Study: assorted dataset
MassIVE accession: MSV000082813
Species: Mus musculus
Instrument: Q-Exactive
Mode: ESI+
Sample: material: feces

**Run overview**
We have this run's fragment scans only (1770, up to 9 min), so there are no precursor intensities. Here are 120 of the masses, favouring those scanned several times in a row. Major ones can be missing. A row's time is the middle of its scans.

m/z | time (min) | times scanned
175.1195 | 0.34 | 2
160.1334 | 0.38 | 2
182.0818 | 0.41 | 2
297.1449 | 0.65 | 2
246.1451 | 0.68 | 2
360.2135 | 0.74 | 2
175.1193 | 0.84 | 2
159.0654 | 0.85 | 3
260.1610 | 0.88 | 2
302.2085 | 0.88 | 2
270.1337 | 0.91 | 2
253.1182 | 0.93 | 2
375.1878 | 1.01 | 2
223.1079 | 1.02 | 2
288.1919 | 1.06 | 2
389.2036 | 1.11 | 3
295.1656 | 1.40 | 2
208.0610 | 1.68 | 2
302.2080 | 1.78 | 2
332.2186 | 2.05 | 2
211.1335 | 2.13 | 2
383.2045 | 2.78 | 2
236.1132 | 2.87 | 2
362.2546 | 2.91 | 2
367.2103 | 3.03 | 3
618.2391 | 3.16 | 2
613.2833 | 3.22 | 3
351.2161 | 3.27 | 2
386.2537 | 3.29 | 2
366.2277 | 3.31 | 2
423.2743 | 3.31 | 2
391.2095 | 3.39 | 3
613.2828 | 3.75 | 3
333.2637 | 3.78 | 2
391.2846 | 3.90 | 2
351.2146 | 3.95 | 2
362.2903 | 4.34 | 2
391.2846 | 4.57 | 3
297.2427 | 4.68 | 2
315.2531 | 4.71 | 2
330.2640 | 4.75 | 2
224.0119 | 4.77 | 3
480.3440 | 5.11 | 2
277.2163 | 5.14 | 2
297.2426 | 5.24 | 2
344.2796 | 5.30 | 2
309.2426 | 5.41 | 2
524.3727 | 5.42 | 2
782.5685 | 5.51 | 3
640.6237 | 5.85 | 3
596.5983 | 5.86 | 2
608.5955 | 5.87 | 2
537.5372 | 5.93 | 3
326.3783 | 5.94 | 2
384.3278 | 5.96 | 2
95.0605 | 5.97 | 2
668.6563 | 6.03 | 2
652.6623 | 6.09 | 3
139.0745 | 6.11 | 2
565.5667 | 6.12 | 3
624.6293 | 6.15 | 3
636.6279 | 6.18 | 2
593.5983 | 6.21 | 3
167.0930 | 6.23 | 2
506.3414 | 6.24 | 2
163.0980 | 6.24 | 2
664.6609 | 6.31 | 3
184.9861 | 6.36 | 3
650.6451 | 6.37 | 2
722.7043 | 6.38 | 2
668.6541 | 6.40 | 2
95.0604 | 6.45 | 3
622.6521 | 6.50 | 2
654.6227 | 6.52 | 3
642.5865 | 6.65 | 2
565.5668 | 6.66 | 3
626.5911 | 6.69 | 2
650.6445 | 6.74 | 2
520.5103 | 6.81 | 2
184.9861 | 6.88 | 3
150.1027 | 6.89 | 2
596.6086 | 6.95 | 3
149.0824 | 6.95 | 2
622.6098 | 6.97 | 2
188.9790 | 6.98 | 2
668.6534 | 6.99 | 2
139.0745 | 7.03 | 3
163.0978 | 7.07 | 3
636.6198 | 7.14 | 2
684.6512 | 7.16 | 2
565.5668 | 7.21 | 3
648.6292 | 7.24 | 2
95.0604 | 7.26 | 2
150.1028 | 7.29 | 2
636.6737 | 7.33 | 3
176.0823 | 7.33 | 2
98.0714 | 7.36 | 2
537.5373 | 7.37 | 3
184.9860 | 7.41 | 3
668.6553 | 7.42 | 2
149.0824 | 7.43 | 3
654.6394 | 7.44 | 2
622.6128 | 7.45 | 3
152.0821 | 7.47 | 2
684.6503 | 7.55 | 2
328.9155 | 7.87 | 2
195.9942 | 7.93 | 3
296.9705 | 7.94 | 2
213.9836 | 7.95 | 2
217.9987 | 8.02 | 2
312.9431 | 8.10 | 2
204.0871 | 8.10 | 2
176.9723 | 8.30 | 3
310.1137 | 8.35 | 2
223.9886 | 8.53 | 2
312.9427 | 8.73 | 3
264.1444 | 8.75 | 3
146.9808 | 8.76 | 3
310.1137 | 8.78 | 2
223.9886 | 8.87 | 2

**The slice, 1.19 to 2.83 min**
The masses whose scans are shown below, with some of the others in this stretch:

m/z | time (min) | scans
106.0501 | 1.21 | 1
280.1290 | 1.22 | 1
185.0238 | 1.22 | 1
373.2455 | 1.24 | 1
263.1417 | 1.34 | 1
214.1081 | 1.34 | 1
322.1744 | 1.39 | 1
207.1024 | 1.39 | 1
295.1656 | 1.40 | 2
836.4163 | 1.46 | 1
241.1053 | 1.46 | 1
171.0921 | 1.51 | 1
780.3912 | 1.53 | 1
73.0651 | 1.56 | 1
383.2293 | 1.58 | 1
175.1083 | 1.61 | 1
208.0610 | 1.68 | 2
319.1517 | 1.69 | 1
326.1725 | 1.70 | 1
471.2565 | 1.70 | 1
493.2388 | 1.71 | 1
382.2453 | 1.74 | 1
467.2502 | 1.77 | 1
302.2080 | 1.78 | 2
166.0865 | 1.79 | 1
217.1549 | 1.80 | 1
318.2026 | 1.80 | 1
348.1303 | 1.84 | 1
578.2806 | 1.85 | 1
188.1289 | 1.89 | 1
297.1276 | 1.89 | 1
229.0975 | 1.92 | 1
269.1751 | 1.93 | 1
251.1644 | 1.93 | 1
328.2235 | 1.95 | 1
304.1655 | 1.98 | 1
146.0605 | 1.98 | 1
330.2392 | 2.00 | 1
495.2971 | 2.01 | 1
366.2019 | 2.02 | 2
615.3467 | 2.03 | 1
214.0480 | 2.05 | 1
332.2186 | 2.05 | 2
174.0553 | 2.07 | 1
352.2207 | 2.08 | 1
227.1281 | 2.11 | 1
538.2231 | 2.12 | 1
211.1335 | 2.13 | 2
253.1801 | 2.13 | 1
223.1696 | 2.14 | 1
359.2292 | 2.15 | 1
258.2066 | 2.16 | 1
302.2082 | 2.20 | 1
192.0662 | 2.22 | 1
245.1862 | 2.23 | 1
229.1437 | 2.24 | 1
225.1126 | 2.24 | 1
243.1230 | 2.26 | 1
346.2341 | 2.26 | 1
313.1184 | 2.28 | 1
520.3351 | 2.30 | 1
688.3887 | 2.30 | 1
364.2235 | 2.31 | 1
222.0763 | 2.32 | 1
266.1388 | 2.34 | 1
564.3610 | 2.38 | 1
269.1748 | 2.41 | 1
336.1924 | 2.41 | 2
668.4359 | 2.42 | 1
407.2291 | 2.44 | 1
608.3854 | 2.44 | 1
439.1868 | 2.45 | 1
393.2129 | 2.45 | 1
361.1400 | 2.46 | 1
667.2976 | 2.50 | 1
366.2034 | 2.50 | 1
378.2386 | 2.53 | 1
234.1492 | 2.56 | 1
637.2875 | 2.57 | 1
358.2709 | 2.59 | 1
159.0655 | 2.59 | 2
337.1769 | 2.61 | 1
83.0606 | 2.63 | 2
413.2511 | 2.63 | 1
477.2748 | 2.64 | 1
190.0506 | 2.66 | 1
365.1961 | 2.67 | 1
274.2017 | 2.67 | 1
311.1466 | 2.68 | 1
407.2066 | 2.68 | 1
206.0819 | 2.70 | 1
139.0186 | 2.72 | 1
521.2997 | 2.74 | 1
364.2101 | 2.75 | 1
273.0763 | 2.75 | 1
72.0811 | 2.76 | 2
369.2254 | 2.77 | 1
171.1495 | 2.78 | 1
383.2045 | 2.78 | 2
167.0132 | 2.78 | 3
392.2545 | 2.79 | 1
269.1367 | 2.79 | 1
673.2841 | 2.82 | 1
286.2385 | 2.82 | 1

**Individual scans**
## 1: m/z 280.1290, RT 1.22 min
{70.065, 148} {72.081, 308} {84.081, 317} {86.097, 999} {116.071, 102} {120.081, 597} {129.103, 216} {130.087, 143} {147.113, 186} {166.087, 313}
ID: Likely formula C13H17N3O4 ([M+H]+, ion C13H18N3O4+). (p = 0.94).
Peak formulas, by exact mass: 70.065 C4H8N+; 72.081 C4H10N+; 84.081 C5H10N+; 86.097 C5H12N+; 116.071 C5H10NO2+; 120.081 C8H10N+; 129.103 C6H13N2O+; 130.087 C6H12NO2+; 166.087 C9H12NO2+
Candidates for C13H17N3O4 [M+H]+, with the chance of each: Gly-Gly-Phe, NCC(=O)NCC(=O)NC(Cc1ccccc1)C(=O)O (0.24); other (0.76)

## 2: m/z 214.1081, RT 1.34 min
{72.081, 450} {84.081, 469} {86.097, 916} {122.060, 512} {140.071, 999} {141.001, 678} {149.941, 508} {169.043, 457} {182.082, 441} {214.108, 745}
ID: Likely formula C10H15NO4 ([M+H]+, ion C10H16NO4+). (p = 0.71).
Peak formulas, by exact mass: 72.081 C4H10N+; 84.081 C5H10N+; 86.097 C5H12N+; 122.060 C7H8NO+ loss of C3H8O3; 140.071 C7H10NO2+ loss of C3H6O2; 182.082 C9H12NO3+ loss of CH4O; 214.108 C10H16NO4+ (precursor)

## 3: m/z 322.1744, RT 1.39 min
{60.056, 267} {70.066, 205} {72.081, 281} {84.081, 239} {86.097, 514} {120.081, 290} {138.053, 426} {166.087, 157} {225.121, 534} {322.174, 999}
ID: Likely formula C14H25N3O4 ([M+Na]+, ion C14H25N3NaO4+). (p = 0.96).
Peak formulas, by exact mass: 70.066 C4H8N+; 72.081 C4H10N+; 84.081 C5H10N+; 86.097 C5H12N+; 120.081 C8H10N+; 138.053 C5H9NNaO2+; 166.087 C9H12NO2+; 225.121 C9H18N2NaO3+ loss of C5H7NO; 322.174 C14H25N3NaO4+ (precursor)

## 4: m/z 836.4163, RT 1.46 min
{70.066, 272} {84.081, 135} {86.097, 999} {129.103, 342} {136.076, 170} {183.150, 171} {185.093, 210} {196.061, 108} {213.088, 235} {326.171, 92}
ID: Ion formula C37H58N9O13+; adduct and structure open. (p = 0.92).
Peak formulas, by exact mass: 70.066 C4H8N+; 84.081 C5H10N+; 86.097 C5H12N+; 129.103 C6H13N2O+; 136.076 C8H10NO+; 183.150 C10H19N2O+; 185.093 C8H13N2O3+; 213.088 C9H13N2O4+; 326.171 C15H24N3O5+

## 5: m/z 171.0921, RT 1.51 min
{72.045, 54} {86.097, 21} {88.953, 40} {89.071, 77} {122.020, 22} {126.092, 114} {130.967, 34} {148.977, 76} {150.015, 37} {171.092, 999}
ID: Unassigned.

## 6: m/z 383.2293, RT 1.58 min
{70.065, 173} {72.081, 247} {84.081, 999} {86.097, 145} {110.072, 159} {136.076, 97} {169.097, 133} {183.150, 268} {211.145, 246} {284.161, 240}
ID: Tentative composition C18H31N4O5+. This ion alone may not settle the call. (p = 0.72).
Peak formulas, by exact mass: 70.065 C4H8N+; 72.081 C4H10N+; 84.081 C5H10N+; 86.097 C5H12N+; 110.072 C5H8N3+; 136.076 C8H10NO+; 169.097 C8H13N2O2+; 183.150 C10H19N2O+; 211.145 C11H19N2O2+; 284.161 C13H22N3O4+ loss of C5H9NO

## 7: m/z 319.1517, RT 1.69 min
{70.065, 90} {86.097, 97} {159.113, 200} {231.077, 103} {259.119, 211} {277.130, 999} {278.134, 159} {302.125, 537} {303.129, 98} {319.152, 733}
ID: Tentative composition C14H19N6O3+. (p = 0.77).
Peak formulas, by exact mass: 70.065 C4H8N+; 86.097 C5H12N+; 159.113 C7H15N2O2+; 231.077 C12H11N2O3+ loss of C2H8N4; 259.119 C13H15N4O2+ loss of CH4N2O; 277.130 C13H17N4O3+ loss of CH2N2; 302.125 C14H16N5O3+ loss of NH3; 319.152 C14H19N6O3+ (precursor)

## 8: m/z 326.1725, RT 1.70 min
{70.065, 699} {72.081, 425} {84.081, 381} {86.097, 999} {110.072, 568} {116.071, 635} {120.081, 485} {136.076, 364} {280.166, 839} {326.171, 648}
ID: Ion formula C15H24N3O5+; adduct and structure open. (p = 0.99).
Peak formulas, by exact mass: 70.065 C4H8N+; 72.081 C4H10N+; 84.081 C5H10N+; 86.097 C5H12N+; 110.072 C5H8N3+; 116.071 C5H10NO2+; 120.081 C8H10N+; 136.076 C8H10NO+; 280.166 C14H22N3O3+ loss of CH2O2; 326.171 C15H24N3O5+ (precursor)

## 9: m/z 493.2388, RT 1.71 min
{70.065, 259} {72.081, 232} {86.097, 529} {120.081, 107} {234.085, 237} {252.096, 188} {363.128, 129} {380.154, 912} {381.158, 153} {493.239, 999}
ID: Likely formula C20H34N6O7 ([M+Na]+, ion C20H34N6NaO7+). (p = 0.92).
Peak formulas, by exact mass: 70.065 C4H8N+; 72.081 C4H10N+; 86.097 C5H12N+; 120.081 C8H10N+; 234.085 C9H13N3NaO3+; 252.096 C9H15N3NaO4+; 363.128 C14H20N4NaO6+; 380.154 C14H23N5NaO6+; 493.239 C20H34N6NaO7+ (precursor)
Candidates for C20H34N6O7 [M+Na]+, with the chance of each: CCC(C)C(NC(=O)C(CCC(N)=O)NC(=O)C1CCCN1C(=O)C(N)CC(N)=O)C(=O)O (in silico) (0.10); other (0.90)

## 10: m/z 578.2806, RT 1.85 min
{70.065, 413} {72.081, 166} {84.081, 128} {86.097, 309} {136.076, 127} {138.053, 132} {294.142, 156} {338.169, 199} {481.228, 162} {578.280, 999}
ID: Likely formula C25H41N5O9 ([M+Na]+, ion C25H41N5NaO9+). (p = 0.90).
Peak formulas, by exact mass: 70.065 C4H8N+; 72.081 C4H10N+; 84.081 C5H10N+; 86.097 C5H12N+; 136.076 C8H10NO+; 138.053 C5H9NNaO2+; 338.169 C14H25N3NaO5+; 481.228 C20H34N4NaO8+ loss of C5H7NO; 578.280 C25H41N5NaO9+ (precursor)

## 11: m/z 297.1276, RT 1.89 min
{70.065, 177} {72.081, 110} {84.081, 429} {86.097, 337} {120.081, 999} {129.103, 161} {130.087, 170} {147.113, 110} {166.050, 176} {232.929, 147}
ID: [M+H]+ of C14H20N2O3S; probably H-Phe-Met-OH, CSCCC(NC(=O)C(N)Cc1ccccc1)C(=O)O or a near isomer. (p = 0.88). Likely class: Carboxylic acids and derivatives. A better scan would help confirm this.
Peak formulas, by exact mass: 70.065 C4H8N+; 72.081 C4H10N+; 84.081 C5H10N+; 86.097 C5H12N+; 120.081 C8H10N+; 129.103 C6H13N2O+; 130.087 C6H12NO2+; 147.113 C6H15N2O2+; 166.050 C8H8NO3+

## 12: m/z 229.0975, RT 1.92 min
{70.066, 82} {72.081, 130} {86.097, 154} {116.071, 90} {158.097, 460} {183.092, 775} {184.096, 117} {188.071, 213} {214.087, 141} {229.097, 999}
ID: Ion formula C13H13N2O2+; adduct and structure open. (p = 1.00).
Peak formulas, by exact mass: 70.066 C4H8N+; 158.097 C11H12N+ loss of C2HNO2; 183.092 C12H11N2+ loss of CH2O2; 188.071 C11H10NO2+ loss of C2H3N; 229.097 C13H13N2O2+ (precursor)

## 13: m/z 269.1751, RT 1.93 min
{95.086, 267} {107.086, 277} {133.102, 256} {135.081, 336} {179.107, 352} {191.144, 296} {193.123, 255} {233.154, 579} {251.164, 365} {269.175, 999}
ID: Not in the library, but it fragments like Verrucarol (CC1=CC2OC3CC(O)C(C)(C2(CO)CC1)C31CO1) offset by +2.0157 = +H2. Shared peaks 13, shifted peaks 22. So [M+H]+ of C15H24O4. The scaffold is a hypothesis.
Peak formulas, by exact mass: 95.086 C7H11+; 107.086 C8H11+; 133.102 C10H13+; 135.081 C9H11O+; 191.144 C13H19O+ loss of C2H6O3; 233.154 C15H21O2+ loss of 2 H2O; 251.164 C15H23O3+ loss of H2O; 269.175 C15H25O4+ (precursor)

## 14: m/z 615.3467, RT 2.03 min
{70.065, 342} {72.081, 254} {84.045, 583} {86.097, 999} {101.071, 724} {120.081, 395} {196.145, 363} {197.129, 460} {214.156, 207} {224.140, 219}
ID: Likely formula C26H46N8O9 ([M+H]+, ion C26H47N8O9+). (p = 0.98).
Peak formulas, by exact mass: 70.065 C4H8N+; 72.081 C4H10N+; 84.045 C4H6NO+; 86.097 C5H12N+; 101.071 C4H9N2O+; 120.081 C8H10N+; 196.145 C10H18N3O+; 197.129 C10H17N2O2+; 214.156 C10H20N3O2+; 224.140 C11H18N3O2+

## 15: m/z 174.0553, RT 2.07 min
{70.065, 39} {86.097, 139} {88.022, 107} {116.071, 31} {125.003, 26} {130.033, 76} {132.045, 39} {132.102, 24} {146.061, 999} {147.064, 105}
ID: Ion formula C10H8NO2+; adduct and structure open. (p = 0.99).
Peak formulas, by exact mass: 146.061 C9H8NO+ loss of CO
Candidates, with the chance of each: N-Phenylmaleimide, O=C1C=CC(=O)N1c1ccccc1 as [M+H]+ (0.09); (2-oxo-2,3-dihydro-1H-indol-3-yl)acetic acid, O=C(O)CC1C(O)=Nc2ccccc21 as [M+H-H2O]+ (0.06); other (0.85)

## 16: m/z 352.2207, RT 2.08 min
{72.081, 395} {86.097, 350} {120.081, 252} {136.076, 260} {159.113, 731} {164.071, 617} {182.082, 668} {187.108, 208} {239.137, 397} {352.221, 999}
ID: Likely formula C16H31N3O4 ([M+Na]+, ion C16H31N3NaO4+). (p = 0.91).
Peak formulas, by exact mass: 72.081 C4H10N+; 86.097 C5H12N+; 120.081 C8H10N+; 136.076 C8H10NO+; 159.113 C7H15N2O2+; 164.071 C9H10NO2+; 182.082 C9H12NO3+; 187.108 C8H15N2O3+; 239.137 C10H20N2NaO3+; 352.221 C16H31N3NaO4+ (precursor)

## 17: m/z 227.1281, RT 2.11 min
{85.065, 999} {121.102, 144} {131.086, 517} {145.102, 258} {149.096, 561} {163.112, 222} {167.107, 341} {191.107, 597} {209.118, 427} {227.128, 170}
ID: Formula C12H18O4, ion [M+H]+. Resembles 12-hydroxyjasmonic acid (C(O)CC=CCC1C(=O)CCC1CC(=O)O) but not peak for peak; possibly an isomer.
Peak formulas, by exact mass: 85.065 C5H9O+; 131.086 C10H11+; 145.102 C11H13+; 149.096 C10H13O+ loss of C2H6O3; 163.112 C11H15O+ loss of CH2O2 + H2O; 167.107 C10H15O2+ loss of C2H4O2; 191.107 C12H15O2+ loss of 2 H2O; 209.118 C12H17O3+ loss of H2O; 227.128 C12H19O4+ (precursor)

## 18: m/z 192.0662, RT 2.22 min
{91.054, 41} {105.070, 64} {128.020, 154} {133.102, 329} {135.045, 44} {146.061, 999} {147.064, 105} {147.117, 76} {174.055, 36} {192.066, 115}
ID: Likely formula C10H9NO3 ([M+H]+, ion C10H10NO3+). (p = 0.98).
Peak formulas, by exact mass: 91.054 C7H7+; 105.070 C8H9+ loss of C2HNO3; 135.045 C8H7O2+ loss of C2H3NO; 146.061 C9H8NO+ loss of CH2O2; 192.066 C10H10NO3+ (precursor)
Candidates for C10H9NO3 [M+H]+, with the chance of each: 5-hydroxyindole-3-acetic acid, O=C(O)Cc1c[nH]c2ccc(O)cc12 (0.42); (2-oxo-2,3-dihydro-1H-indol-3-yl)acetic acid, O=C(O)CC1C(O)=Nc2ccccc21 (0.12); other (0.46)

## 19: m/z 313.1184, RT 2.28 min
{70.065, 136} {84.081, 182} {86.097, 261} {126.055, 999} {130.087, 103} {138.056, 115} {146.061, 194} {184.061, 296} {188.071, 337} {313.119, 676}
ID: Likely formula C17H16N2O4 ([M+H]+, ion C17H17N2O4+). (p = 0.98).
Peak formulas, by exact mass: 70.065 C4H8N+; 84.081 C5H10N+; 126.055 C6H8NO2+; 138.056 C7H8NO2+; 146.061 C9H8NO+; 184.061 C8H10NO4+; 188.071 C11H10NO2+; 313.119 C17H17N2O4+ (precursor)
Candidates for C17H16N2O4 [M+H]+, with the chance of each: Calipyridone C, Cc1cc(O)cc(=O)n1C(Cc1c[nH]c2ccccc12)C(=O)O (0.50); 2-(2,6-dihydroxyanilino)-3-(1H-indol-3-yl)propanoic acid, O=C(O)C(Cc1c[nH]c2ccccc12)Nc1c(O)cccc1O (0.03); other (0.47)

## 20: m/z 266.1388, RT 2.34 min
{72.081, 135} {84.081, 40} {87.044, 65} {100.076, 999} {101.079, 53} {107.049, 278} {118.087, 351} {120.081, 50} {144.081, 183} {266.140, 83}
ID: Ion formula C14H20NO4+; adduct and structure open. (p = 1.00).
Peak formulas, by exact mass: 72.081 C4H10N+; 84.081 C5H10N+; 87.044 C4H7O2+; 100.076 C5H10NO+; 107.049 C7H7O+; 118.087 C5H12NO2+; 120.081 C8H10N+; 144.081 C10H10N+; 266.140 C14H20NO4+ (precursor)

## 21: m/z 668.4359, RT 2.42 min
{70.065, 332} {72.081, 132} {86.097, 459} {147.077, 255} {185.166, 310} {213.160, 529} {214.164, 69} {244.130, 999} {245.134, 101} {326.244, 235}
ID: Ion formula C32H58N7O8+; adduct and structure open. (p = 0.93).
Peak formulas, by exact mass: 70.065 C4H8N+; 72.081 C4H10N+; 86.097 C5H12N+; 147.077 C5H11N2O3+; 185.166 C10H21N2O+; 213.160 C11H21N2O2+; 244.130 C10H18N3O4+; 326.244 C17H32N3O3+

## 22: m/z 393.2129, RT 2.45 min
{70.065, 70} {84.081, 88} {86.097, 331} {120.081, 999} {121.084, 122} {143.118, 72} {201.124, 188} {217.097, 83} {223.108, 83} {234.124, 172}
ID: Likely formula C19H28N4O5 ([M+H]+, ion C19H29N4O5+). (p = 0.96). Likely class: Polypeptides.
Peak formulas, by exact mass: 70.065 C4H8N+; 84.081 C5H10N+; 86.097 C5H12N+; 120.081 C8H10N+; 143.118 C7H15N2O+; 201.124 C9H17N2O3+; 217.097 C12H13N2O2+; 223.108 C11H15N2O3+; 234.124 C12H16N3O2+

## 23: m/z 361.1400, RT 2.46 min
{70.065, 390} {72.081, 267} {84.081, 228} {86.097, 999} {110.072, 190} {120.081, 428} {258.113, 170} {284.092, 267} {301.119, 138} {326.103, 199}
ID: Tentative composition C18H21N2O6+. A better scan would help confirm this. (p = 0.72).
Peak formulas, by exact mass: 70.065 C4H8N+; 72.081 C4H10N+; 84.081 C5H10N+; 86.097 C5H12N+; 120.081 C8H10N+; 258.113 C15H16NO3+; 284.092 C16H14NO4+ loss of C2H7NO2; 301.119 C16H17N2O4+ loss of C2H4O2; 326.103 C18H16NO5+ loss of H2O + NH3

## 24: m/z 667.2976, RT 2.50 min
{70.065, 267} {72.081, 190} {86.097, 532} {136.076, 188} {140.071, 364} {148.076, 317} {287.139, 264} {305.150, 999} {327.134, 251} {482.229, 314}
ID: Tentative composition C34H43N4O10+. (p = 0.52).
Peak formulas, by exact mass: 70.065 C4H8N+; 72.081 C4H10N+; 86.097 C5H12N+; 136.076 C8H10NO+; 140.071 C7H10NO2+; 148.076 C9H10NO+; 287.139 C16H19N2O3+; 305.150 C16H21N2O4+; 327.134 C18H19N2O4+; 482.229 C26H32N3O6+

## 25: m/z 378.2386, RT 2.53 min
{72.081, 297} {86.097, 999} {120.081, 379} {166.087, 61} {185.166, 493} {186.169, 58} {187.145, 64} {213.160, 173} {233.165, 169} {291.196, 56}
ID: Likely formula C20H31N3O4 ([M+H]+, ion C20H32N3O4+). (p = 0.97).
Peak formulas, by exact mass: 72.081 C4H10N+; 86.097 C5H12N+; 120.081 C8H10N+; 166.087 C9H12NO2+; 185.166 C10H21N2O+; 187.145 C9H19N2O2+; 213.160 C11H21N2O2+; 233.165 C14H21N2O+; 291.196 C18H27O3+ loss of C2H5N3O
Candidates for C20H31N3O4 [M+H]+, with the chance of each: Ile-Phe-Val, CCC(C)C(N)C(=O)NC(Cc1ccccc1)C(=O)NC(C(=O)O)C(C)C (0.23); Leu-Phe-Val, CC(C)CC(N)C(=O)NC(Cc1ccccc1)C(=O)NC(C(=O)O)C(C)C (0.05); Leu-Val-Phe, CC(C)CC(N)C(=O)NC(C(=O)NC(Cc1ccccc1)C(=O)O)C(C)C (0.04); other (0.68)

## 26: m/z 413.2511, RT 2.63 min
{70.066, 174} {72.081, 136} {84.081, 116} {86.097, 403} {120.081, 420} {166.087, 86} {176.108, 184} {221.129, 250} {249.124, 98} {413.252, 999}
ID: Formula only (level 4): C18H32N6O5, [M+H]+.
Peak formulas, by exact mass: 70.066 C4H8N+; 72.081 C4H10N+; 84.081 C5H10N+; 86.097 C5H12N+; 120.081 C8H10N+; 166.087 C9H12NO2+; 176.108 C11H14NO+; 221.129 C12H17N2O2+; 249.124 C13H17N2O3+; 413.252 C18H33N6O5+ (precursor)

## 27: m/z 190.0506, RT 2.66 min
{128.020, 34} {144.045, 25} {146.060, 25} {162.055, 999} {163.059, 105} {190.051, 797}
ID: Tentatively Kynurenic acid, O=C(O)c1cc(=O)c2ccccc2[nH]1 (C10H7NO3, [M+H]+). (p = 0.55).
Peak formulas, by exact mass: 162.055 C9H8NO2+ loss of CO; 190.051 C10H8NO3+ (precursor)
Candidates for C10H7NO3 [M+H]+, with the chance of each: Kynurenic acid, O=C(O)c1cc(=O)c2ccccc2[nH]1 (0.55); 8-hydroxy-2-quinolinecarboxylic acid, O=C(O)c1ccc2cccc(O)c2n1 (0.05); other (0.40)

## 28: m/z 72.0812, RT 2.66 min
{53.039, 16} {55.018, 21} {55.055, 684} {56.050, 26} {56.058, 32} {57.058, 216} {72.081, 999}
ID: Tentative composition C4H10N+. (p = 0.87).
Peak formulas, by exact mass: 55.055 C4H7+ loss of NH3; 72.081 C4H10N+ (precursor)

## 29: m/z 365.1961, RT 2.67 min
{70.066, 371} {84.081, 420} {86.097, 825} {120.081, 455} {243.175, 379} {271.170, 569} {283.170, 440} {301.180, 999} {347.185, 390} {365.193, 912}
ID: Losses from the precursor: H2O to 347.185, CH2O2 + H2O to 301.180. Fragments with one fitting formula: 120.081 C8H10N+, 86.097 C5H12N+, 84.081 C5H10N+, 70.066 C4H8N+. Possible markers: 120.081 (phenylalanine immonium), 86.097 (leucine or isoleucine immonium), 84.081 (lysine or pipecolate immonium).

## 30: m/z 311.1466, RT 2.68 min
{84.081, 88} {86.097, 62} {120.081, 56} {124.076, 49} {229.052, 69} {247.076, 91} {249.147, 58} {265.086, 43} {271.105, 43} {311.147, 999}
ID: Fragments with one fitting formula: 124.076 C7H10NO+, 120.081 C8H10N+, 86.097 C5H12N+, 84.081 C5H10N+. Possible markers: 120.081 (phenylalanine immonium), 86.097 (leucine or isoleucine immonium), 84.081 (lysine or pipecolate immonium).

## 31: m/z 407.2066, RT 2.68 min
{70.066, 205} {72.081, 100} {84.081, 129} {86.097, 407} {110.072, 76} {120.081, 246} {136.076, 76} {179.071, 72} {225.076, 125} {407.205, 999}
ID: Candidate ion formulas, none certain: C21H26F3N4O+ 0.61. If right, neutral C21H25F3N4O, [M+H]+. Under C21H26F3N4O+: fragment formulas: 136.076 C8H10NO+, 110.072 C5H8N3+, 86.097 C5H12N+, 84.081 C5H10N+, 72.081 C4H10N+, 70.066 C4H8N+.

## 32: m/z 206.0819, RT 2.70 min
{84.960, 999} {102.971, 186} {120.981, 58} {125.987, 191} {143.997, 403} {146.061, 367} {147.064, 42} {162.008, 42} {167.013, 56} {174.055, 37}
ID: Reads as calcium adduct ion (CaC5H16N3O3+). (p = 0.82)

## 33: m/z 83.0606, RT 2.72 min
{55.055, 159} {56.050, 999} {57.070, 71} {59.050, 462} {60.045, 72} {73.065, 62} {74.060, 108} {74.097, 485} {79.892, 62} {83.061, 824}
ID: Tentatively Fomepizole, Cc1cn[nH]c1 (C4H6N2, [M+H]+).

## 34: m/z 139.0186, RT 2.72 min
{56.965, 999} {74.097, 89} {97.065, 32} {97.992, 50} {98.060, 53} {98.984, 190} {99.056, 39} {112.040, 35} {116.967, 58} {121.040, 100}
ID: Likely inorganic or metal-containing ion. A better scan would help confirm this. (p = 0.55)

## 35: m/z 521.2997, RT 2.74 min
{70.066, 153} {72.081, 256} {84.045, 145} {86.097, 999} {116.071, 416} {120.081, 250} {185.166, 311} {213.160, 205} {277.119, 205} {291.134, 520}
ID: Likely formula C26H40N4O7 ([M+H]+, ion C26H41N4O7+). A better scan would help confirm this. (p = 0.70).
Peak formulas, by exact mass: 70.066 C4H8N+; 72.081 C4H10N+; 84.045 C4H6NO+; 86.097 C5H12N+; 116.071 C5H10NO2+; 120.081 C8H10N+; 185.166 C10H21N2O+; 213.160 C11H21N2O2+; 277.119 C14H17N2O4+; 291.134 C15H19N2O4+
Candidates for C26H40N4O7 [M+H]+, with the chance of each: CCC(C)C(N)C(=O)NC(C(=O)NC(CCC(=O)O)C(=O)NC(Cc1ccccc1)C(=O)O)C(C)CC (in silico) (0.07); CCC(C)C(N)C(=O)NC(CC(C)C)C(=O)NC(CCC(=O)O)C(=O)NC(Cc1ccccc1)C(=O)O (in silico) (0.03); CCC(C)C(NC(=O)C(N)CC(C)C)C(=O)NC(CCC(=O)O)C(=O)NC(Cc1ccccc1)C(=O)O (in silico) (0.03); other (0.87)

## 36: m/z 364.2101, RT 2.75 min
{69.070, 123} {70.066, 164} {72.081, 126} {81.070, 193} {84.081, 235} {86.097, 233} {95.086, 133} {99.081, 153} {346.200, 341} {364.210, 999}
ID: Likely formula C18H31NO5 ([M+Na]+, ion C18H31NNaO5+). A better scan would help confirm this. (p = 0.92).
Peak formulas, by exact mass: 69.070 C5H9+; 70.066 C4H8N+; 72.081 C4H10N+; 81.070 C6H9+; 84.081 C5H10N+; 86.097 C5H12N+; 95.086 C7H11+; 99.081 C6H11O+; 346.200 C18H29NNaO4+ loss of H2O; 364.210 C18H31NNaO5+ (precursor)

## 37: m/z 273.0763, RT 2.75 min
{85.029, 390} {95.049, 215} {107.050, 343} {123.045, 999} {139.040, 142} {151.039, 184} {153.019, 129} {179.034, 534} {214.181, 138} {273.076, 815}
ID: Fragments with one fitting formula: 139.040 C7H7O3+, 123.045 C7H7O2+, 107.050 C7H7O+, 95.049 C6H7O+, 85.029 C4H5O2+.

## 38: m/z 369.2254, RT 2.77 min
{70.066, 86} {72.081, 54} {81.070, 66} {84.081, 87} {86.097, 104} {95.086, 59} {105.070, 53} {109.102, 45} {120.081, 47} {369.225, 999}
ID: Fragments with one fitting formula: 120.081 C8H10N+, 109.102 C8H13+, 105.070 C8H9+, 95.086 C7H11+, 86.097 C5H12N+, 84.081 C5H10N+, 81.070 C6H9+, 72.081 C4H10N+, 70.066 C4H8N+. Possible markers: 120.081 (phenylalanine immonium), 86.097 (leucine or isoleucine immonium), 84.081 (lysine or pipecolate immonium).

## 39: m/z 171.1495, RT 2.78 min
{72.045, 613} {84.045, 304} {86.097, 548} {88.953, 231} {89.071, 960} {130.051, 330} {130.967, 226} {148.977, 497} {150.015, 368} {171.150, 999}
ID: Likely formula C9H18N2O ([M+H]+, ion C9H19N2O+). (p = 0.88).
Peak formulas, by exact mass: 72.045 C3H6NO+ loss of C6H13N; 84.045 C4H6NO+ loss of C5H13N; 86.097 C5H12N+ loss of C4H7NO; 89.071 C3H9N2O+ loss of C6H10; 171.150 C9H19N2O+ (precursor)

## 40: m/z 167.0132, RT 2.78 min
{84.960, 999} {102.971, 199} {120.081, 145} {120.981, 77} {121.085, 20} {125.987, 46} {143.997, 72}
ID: Reads as calcium adduct ion (CaC5H7N2O2+). (p = 0.86)

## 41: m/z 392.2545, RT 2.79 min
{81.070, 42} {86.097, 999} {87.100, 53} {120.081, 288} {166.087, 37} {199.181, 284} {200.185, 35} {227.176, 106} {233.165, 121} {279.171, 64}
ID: [M+H]+ of C21H33N3O4; a weak lead is Leu-Leu-Phe, CC(C)CC(N)C(=O)NC(CC(C)C)C(=O)NC(Cc1ccccc1)C(=O)O or something close to it. (p = 0.52). Likely class: Polypeptides.
Peak formulas, by exact mass: 81.070 C6H9+; 86.097 C5H12N+; 120.081 C8H10N+; 199.181 C11H23N2O+; 227.176 C12H23N2O2+; 233.165 C14H21N2O+; 279.171 C15H23N2O3+
Candidates for C21H33N3O4 [M+H]+, with the chance of each: Leu-Leu-Phe, CC(C)CC(N)C(=O)NC(CC(C)C)C(=O)NC(Cc1ccccc1)C(=O)O (0.21); Ile-Leu-Phe, CCC(C)C(N)C(=O)NC(CC(C)C)C(=O)NC(Cc1ccccc1)C(=O)O (0.05); Leu-Ile-Phe, CCC(C)C(NC(=O)C(N)CC(C)C)C(=O)NC(Cc1ccccc1)C(=O)O (0.05); Ile-Ile-Phe, CCC(C)C(N)C(=O)NC(C(=O)NC(Cc1ccccc1)C(=O)O)C(C)CC (0.04); other (0.65)

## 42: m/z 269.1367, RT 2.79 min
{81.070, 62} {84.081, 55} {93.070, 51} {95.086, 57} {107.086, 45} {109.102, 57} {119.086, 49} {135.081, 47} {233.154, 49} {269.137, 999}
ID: Fragments with one fitting formula: 119.086 C9H11+, 109.102 C8H13+, 107.086 C8H11+, 95.086 C7H11+, 93.070 C7H9+, 84.081 C5H10N+, 81.070 C6H9+. Possible markers: 84.081 (lysine or pipecolate immonium).

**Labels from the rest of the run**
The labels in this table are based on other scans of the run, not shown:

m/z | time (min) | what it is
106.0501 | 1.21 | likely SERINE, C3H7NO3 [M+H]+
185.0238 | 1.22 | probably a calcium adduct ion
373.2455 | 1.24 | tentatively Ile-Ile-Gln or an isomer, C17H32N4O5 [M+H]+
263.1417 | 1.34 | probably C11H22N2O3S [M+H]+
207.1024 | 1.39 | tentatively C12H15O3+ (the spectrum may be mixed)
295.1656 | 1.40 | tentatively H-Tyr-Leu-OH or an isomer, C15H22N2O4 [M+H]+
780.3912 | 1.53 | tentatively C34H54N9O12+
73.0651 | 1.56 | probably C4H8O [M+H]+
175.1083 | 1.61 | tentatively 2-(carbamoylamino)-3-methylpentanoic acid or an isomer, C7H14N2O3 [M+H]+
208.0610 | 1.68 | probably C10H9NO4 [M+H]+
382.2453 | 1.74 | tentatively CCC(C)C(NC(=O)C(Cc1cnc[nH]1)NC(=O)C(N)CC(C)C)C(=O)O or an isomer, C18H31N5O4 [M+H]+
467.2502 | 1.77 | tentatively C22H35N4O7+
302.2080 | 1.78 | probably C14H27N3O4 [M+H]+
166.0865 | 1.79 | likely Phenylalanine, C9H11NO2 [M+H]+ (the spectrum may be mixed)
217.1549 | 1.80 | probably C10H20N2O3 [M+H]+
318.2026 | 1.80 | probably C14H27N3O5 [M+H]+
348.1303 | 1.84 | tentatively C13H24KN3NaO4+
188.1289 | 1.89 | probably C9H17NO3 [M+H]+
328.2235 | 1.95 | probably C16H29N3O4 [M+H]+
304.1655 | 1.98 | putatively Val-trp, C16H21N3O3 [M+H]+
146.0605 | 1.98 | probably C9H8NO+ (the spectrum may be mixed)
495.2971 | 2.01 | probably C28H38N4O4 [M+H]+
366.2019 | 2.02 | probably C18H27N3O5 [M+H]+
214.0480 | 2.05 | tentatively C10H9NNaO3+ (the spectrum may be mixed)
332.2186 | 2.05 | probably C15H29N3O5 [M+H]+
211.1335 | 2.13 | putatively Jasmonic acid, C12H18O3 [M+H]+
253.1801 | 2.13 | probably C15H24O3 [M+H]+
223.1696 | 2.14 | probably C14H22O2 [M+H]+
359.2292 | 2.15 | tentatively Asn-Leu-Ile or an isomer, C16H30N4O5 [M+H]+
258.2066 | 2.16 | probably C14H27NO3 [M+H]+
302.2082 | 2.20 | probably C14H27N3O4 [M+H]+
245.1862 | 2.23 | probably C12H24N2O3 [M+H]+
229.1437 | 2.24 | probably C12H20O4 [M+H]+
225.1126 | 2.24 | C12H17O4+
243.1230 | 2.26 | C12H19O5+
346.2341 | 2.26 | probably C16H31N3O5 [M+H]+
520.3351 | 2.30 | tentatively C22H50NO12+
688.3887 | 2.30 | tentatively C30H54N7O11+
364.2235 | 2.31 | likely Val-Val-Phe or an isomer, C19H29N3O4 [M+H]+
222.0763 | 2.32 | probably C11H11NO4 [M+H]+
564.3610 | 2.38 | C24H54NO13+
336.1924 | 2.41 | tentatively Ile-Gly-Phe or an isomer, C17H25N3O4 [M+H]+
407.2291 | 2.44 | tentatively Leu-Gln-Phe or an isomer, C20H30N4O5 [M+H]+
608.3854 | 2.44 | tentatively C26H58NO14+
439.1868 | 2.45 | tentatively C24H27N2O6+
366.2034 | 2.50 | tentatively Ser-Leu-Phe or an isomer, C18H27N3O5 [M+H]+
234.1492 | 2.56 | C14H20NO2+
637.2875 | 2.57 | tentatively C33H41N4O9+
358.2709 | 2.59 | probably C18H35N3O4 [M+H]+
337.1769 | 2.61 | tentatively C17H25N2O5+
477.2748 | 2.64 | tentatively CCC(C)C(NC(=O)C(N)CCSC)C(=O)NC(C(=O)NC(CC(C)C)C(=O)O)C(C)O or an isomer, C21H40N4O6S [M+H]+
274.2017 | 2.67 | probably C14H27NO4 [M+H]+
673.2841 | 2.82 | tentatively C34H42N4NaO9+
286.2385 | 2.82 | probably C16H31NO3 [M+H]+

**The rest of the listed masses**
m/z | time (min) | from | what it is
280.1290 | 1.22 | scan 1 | probably C13H17N3O4 [M+H]+
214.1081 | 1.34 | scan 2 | probably C10H15NO4 [M+H]+
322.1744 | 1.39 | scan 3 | probably C14H25N3O4 [M+Na]+
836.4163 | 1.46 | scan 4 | C37H58N9O13+
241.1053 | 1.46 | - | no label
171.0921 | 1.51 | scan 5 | no label
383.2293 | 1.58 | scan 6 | tentatively C18H31N4O5+
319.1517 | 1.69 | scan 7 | tentatively C14H19N6O3+
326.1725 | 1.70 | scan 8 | C15H24N3O5+
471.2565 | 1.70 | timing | probably [M+H]+ of the molecule that gives 493.2388 (C20H34N6O7)
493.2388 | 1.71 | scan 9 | probably C20H34N6O7 [M+Na]+
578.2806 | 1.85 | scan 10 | probably C25H41N5O9 [M+Na]+
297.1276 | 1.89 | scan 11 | likely H-Phe-Met-OH or an isomer, C14H20N2O3S [M+H]+
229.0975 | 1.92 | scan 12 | C13H13N2O2+
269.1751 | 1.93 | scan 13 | probably C15H24O4 [M+H]+
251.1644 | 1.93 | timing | probably [M+H-H2O]+ of the molecule that gives 269.1751 (C15H24O4)
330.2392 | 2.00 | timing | probably [M+H]+ of the molecule that gives 352.2207 (C16H31N3O4)
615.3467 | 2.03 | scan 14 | probably C26H46N8O9 [M+H]+
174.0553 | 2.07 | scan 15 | C10H8NO2+
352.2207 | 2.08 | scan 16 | probably C16H31N3O4 [M+Na]+
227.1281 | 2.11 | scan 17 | tentatively 12-hydroxyjasmonic acid or an isomer, C12H18O4 [M+H]+
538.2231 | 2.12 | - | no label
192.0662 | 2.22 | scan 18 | probably C10H9NO3 [M+H]+
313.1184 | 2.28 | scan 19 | probably C17H16N2O4 [M+H]+
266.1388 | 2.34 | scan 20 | C14H20NO4+
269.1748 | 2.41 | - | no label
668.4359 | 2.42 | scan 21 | C32H58N7O8+
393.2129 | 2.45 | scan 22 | probably C19H28N4O5 [M+H]+
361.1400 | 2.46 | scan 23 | tentatively C18H21N2O6+
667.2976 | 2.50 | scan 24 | tentatively C34H43N4O10+
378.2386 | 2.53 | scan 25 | probably C20H31N3O4 [M+H]+
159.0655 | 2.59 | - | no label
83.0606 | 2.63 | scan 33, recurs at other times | tentatively Fomepizole, C4H6N2 [M+H]+ (perhaps background, or a peak's tail)
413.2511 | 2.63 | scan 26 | probably C18H32N6O5 [M+H]+
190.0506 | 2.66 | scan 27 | tentatively Kynurenic acid, C10H7NO3 [M+H]+
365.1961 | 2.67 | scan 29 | no label
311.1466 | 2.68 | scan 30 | no label
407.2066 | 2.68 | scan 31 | no label
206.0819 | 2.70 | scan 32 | probably a calcium adduct ion
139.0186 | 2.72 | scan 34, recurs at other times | probably an inorganic or metal-containing ion (perhaps background, or a peak's tail)
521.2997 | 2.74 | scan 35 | probably C26H40N4O7 [M+H]+
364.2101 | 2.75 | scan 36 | probably C18H31NO5 [M+Na]+
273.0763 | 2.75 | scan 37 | no label
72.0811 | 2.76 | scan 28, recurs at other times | tentatively C4H10N+ (perhaps background, or a peak's tail)
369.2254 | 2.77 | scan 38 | no label
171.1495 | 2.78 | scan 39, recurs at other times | probably C9H18N2O [M+H]+ (perhaps background, or a peak's tail)
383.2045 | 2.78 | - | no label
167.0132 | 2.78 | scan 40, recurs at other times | probably a calcium adduct ion (perhaps background, or a peak's tail)
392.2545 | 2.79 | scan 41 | tentatively Leu-Leu-Phe or an isomer, C21H33N3O4 [M+H]+
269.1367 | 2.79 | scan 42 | no label

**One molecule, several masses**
- At 1.71 min, 2 masses probably come from one molecule, C20H34N6O7: 493.2388 [M+Na]+ and 471.2565 [M+H]+.
- At 1.93 min, 2 masses probably come from one molecule, C15H24O4: 269.1751 [M+H]+ and 251.1644 [M+H-H2O]+.
- At 2.08 min, 2 masses probably come from one molecule, C16H31N3O4: 352.2207 [M+Na]+ and 330.2392 [M+H]+.